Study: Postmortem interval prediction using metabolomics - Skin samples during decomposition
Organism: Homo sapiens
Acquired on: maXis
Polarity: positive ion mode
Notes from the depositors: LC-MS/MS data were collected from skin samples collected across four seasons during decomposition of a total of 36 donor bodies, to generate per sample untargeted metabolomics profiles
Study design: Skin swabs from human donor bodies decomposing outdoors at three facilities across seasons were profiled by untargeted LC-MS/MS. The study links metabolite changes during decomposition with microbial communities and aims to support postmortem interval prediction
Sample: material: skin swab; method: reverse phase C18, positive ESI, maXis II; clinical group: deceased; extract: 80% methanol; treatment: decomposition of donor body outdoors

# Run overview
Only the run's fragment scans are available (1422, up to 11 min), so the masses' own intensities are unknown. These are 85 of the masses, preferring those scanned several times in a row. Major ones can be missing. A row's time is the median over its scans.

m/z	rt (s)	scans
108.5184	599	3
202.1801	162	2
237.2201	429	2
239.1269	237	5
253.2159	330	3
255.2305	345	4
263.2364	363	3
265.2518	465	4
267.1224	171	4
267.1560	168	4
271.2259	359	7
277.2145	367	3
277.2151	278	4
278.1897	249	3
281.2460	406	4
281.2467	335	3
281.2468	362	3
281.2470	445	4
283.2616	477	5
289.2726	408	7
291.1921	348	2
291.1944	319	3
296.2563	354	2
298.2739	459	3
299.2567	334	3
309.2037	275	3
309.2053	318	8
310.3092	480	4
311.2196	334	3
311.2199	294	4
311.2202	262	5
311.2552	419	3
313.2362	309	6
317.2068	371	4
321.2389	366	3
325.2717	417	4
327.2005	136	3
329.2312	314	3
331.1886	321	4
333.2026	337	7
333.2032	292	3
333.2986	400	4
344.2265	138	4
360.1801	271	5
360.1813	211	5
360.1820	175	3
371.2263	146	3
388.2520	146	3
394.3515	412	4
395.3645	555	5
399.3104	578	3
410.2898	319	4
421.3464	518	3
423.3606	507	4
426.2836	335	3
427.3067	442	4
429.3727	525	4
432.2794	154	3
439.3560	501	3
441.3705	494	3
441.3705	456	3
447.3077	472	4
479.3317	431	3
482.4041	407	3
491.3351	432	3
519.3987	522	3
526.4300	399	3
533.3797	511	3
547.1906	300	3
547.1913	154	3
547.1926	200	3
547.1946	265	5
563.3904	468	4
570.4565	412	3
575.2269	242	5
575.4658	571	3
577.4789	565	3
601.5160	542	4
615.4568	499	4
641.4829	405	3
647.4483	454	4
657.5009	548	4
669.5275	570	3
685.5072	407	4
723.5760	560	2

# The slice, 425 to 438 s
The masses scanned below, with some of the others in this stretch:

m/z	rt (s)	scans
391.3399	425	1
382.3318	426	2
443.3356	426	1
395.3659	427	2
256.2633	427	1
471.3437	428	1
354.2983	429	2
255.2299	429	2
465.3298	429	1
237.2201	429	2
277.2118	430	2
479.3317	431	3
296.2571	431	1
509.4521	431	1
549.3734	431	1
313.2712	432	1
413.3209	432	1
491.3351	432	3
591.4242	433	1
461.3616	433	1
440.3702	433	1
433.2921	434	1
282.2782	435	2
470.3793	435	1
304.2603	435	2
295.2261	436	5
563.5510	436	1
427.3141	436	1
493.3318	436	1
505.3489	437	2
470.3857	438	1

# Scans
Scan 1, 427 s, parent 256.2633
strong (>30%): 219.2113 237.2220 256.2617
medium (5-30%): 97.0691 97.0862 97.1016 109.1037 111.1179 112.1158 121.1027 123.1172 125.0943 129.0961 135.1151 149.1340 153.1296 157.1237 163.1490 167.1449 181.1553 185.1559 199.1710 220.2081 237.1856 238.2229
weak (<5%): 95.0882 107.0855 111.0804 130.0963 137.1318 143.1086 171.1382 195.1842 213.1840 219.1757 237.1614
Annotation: Ion formula probably C16H34NO+. Possibly formed in the source. Some main peaks are unassigned, so the spectrum may be mixed.

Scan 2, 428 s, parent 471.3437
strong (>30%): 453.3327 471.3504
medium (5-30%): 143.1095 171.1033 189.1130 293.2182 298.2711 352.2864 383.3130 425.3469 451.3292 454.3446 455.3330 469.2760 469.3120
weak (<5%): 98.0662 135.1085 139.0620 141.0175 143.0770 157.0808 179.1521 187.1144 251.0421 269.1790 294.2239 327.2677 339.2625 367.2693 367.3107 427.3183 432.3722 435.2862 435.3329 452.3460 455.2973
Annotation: Ion formula probably C30H47O4+. This scan alone may not settle the call. Confidence 0.85.
Possible structures for C30H46O4 [M+H]+ (probability):
- 0.07 Gypsogenin, CC1(C)CCC2(C(=O)O)CCC3(C)C(=CCC4C5(C)CCC(O)C(C)(C=O)C5CCC43C)C2C1
- 0.03 enoxolone, CC1(C(=O)O)CCC2(C)CCC3(C)C(=CC(=O)C4C5(C)CCC(O)C(C)(C)C5CCC43C)C2C1
- 0.03 Dillenic acid B, CC1(C(=O)O)CCC2(C)CCC3(C)C(=CCC4C5(C)CC(=O)C(O)C(C)(C)C5CCC43C)C2C1
- 0.87 something else
Peak formulas, by exact mass:
- 141.0175 C6H5O4+
- 171.1033 C9H15O3+
- 189.1130 C9H17O4+
- 327.2677 C23H35O+ loss of C7H12O3
- 383.3130 C23H43O4+ loss of C7H4
- 427.3183 C28H43O3+ loss of C2H4O
- 453.3327 C30H45O3+ loss of H2O
- 471.3504 precursor

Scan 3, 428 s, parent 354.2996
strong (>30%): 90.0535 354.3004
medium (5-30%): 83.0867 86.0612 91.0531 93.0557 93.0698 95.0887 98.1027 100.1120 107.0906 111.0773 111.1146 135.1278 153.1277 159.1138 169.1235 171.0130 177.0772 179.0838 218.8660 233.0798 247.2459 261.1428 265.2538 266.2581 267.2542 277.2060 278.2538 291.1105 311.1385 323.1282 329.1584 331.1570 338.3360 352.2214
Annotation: A weak lead: FA 18:1 amide of alanine, C21H39NO3, [M+H]+. Confidence 0.58.
Peak formulas, by exact mass:
- 83.0867 C6H11+
- 86.0612 C4H8NO+
- 90.0535 C3H8NO2+
- 91.0531 C7H7+
- 93.0557 C3H9O3+
- 93.0698 C7H9+
- 100.1120 C6H14N+
- 153.1277 C10H17O+
- 169.1235 C10H17O2+ loss of C11H23NO
- 265.2538 C18H33O+ loss of C3H7NO2
- 354.3004 precursor

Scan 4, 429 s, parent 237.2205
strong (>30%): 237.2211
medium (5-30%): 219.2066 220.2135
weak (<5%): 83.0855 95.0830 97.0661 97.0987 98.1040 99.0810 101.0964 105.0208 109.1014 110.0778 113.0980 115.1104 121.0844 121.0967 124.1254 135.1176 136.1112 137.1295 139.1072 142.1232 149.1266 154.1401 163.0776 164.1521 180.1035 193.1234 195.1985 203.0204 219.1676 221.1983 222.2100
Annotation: The ion is C16H29O+.

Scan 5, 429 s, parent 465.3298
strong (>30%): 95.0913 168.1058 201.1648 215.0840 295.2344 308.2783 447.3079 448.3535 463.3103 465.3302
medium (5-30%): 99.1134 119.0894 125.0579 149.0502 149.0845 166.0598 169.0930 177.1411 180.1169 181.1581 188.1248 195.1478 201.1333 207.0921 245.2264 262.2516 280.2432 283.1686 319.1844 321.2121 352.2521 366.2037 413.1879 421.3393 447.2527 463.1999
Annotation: Mass differences fit CO2 to 421.3393, C8H13NO5 to 262.2516. Formula: undetermined. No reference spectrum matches.

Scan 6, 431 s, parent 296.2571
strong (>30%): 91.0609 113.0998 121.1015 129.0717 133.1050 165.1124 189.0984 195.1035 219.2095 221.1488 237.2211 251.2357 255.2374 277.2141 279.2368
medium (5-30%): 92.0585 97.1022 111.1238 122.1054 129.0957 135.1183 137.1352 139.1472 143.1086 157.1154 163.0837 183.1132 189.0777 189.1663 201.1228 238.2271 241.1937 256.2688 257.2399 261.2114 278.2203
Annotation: Ion formula probably C18H34NO2+. Some main peaks are unassigned, so the spectrum may be mixed.

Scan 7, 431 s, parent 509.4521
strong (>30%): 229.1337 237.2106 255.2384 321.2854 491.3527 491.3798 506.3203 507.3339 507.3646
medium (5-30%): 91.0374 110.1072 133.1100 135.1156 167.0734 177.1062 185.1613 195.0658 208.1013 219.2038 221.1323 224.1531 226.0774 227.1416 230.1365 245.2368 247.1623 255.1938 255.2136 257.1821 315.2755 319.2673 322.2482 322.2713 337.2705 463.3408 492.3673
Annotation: Ion formula probably C32H61O4+. This scan alone may not settle the call. Some main peaks are unassigned, so the spectrum may be mixed.

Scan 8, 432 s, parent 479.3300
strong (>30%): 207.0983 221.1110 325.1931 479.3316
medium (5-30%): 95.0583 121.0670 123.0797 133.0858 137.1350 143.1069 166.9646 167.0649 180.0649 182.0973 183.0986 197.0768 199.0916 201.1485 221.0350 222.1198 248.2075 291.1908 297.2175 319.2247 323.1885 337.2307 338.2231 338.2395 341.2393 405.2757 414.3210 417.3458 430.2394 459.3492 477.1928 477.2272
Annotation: Ion formula probably C26H48NaO6+. This scan alone may not settle the call.

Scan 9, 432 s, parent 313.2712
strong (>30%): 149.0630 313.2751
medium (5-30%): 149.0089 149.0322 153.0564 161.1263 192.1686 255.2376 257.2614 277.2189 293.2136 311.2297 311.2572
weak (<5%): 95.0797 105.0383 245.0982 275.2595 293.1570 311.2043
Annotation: Ion formula probably C19H37O3+. This scan alone may not settle the call.

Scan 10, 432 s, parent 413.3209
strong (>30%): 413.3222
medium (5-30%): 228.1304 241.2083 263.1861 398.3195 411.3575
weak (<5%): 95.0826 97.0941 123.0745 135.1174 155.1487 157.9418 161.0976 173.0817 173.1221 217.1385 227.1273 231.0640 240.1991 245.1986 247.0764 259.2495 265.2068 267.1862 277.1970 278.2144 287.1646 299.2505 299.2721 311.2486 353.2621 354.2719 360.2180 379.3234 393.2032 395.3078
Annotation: Ion formula probably C24H45O5+. This scan alone may not settle the call.

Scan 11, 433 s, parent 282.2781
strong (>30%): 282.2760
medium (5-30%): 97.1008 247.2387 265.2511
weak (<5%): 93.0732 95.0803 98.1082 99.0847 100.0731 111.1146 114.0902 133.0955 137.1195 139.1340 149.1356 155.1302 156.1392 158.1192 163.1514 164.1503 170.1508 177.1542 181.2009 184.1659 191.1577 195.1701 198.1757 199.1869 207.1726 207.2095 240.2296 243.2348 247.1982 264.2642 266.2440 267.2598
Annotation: The ion is C18H36NO+.

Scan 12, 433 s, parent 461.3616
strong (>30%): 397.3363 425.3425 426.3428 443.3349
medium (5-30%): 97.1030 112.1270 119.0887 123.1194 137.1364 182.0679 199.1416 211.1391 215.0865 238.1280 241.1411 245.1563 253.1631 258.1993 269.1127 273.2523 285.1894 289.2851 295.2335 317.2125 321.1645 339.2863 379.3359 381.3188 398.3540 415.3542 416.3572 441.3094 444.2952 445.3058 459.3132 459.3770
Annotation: Ion formula probably C29H49O4+.

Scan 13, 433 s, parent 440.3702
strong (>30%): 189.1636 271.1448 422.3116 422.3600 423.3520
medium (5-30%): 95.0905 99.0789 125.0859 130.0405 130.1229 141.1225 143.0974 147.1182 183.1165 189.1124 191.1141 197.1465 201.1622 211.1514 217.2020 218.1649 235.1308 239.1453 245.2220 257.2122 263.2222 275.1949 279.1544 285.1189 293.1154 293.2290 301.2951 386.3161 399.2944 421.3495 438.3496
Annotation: Mass differences fit H2O to 422.3600. Formula: undetermined. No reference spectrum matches.

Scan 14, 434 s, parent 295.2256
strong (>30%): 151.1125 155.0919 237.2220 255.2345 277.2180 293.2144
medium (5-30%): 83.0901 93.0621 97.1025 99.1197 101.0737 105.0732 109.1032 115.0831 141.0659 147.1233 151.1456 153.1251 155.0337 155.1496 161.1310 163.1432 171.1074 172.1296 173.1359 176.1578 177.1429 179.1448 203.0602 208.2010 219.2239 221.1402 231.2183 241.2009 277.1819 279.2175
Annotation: Ion formula probably C18H31O3+. Some main peaks are unassigned, so the spectrum may be mixed.

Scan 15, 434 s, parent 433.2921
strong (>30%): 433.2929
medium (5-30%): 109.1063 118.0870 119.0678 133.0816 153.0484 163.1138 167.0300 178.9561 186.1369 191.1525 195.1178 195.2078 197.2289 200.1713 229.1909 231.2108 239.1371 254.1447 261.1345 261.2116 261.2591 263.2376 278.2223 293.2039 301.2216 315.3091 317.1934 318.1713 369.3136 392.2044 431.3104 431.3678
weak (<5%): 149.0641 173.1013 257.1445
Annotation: Ion formula probably C24H42NaO5+. This ion alone may not settle the call.

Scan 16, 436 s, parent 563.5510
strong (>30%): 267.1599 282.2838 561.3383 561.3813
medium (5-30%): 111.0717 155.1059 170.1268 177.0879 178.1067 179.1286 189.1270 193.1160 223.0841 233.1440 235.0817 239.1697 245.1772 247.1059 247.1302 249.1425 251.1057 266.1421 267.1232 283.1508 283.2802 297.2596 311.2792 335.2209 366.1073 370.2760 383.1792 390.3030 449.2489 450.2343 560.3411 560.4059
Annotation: The ion is C36H71N2O2+. This scan alone may not settle the call. Some main peaks are unassigned, so the spectrum may be mixed.

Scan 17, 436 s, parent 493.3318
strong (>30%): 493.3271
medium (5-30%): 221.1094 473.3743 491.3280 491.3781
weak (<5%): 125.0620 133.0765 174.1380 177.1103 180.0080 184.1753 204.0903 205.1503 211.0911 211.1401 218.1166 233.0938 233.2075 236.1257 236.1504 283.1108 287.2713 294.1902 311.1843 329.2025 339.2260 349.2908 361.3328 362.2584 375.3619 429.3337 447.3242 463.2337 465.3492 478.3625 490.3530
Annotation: Mass differences fit CH2O2 to 447.3242. Formula: undetermined. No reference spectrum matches.

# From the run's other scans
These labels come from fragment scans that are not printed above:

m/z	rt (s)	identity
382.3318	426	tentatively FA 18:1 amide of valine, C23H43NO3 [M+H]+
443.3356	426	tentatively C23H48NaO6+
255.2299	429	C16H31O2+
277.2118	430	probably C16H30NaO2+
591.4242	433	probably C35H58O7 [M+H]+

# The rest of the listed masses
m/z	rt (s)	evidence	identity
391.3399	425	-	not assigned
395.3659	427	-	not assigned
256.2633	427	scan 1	tentatively C16H34NO+ (the spectrum may be mixed)
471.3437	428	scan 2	tentatively C30H47O4+
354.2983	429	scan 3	tentatively FA 18:1 amide of alanine, C21H39NO3 [M+H]+
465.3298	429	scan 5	not assigned
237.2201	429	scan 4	probably C16H29O+
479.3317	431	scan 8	tentatively C26H48NaO6+
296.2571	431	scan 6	tentatively C18H34NO2+ (the spectrum may be mixed)
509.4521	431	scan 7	tentatively C32H61O4+ (the spectrum may be mixed)
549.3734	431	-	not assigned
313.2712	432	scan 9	tentatively C19H37O3+
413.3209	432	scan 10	tentatively C24H45O5+
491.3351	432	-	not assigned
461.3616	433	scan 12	tentatively C29H49O4+
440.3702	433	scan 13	not assigned
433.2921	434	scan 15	tentatively C24H42NaO5+
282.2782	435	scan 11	probably C18H36NO+
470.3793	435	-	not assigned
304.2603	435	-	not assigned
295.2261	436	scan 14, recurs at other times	tentatively C18H31O3+ (the spectrum may be mixed) (perhaps background, or a peak's tail)
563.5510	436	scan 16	probably C36H71N2O2+ (the spectrum may be mixed)
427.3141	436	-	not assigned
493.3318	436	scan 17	not assigned
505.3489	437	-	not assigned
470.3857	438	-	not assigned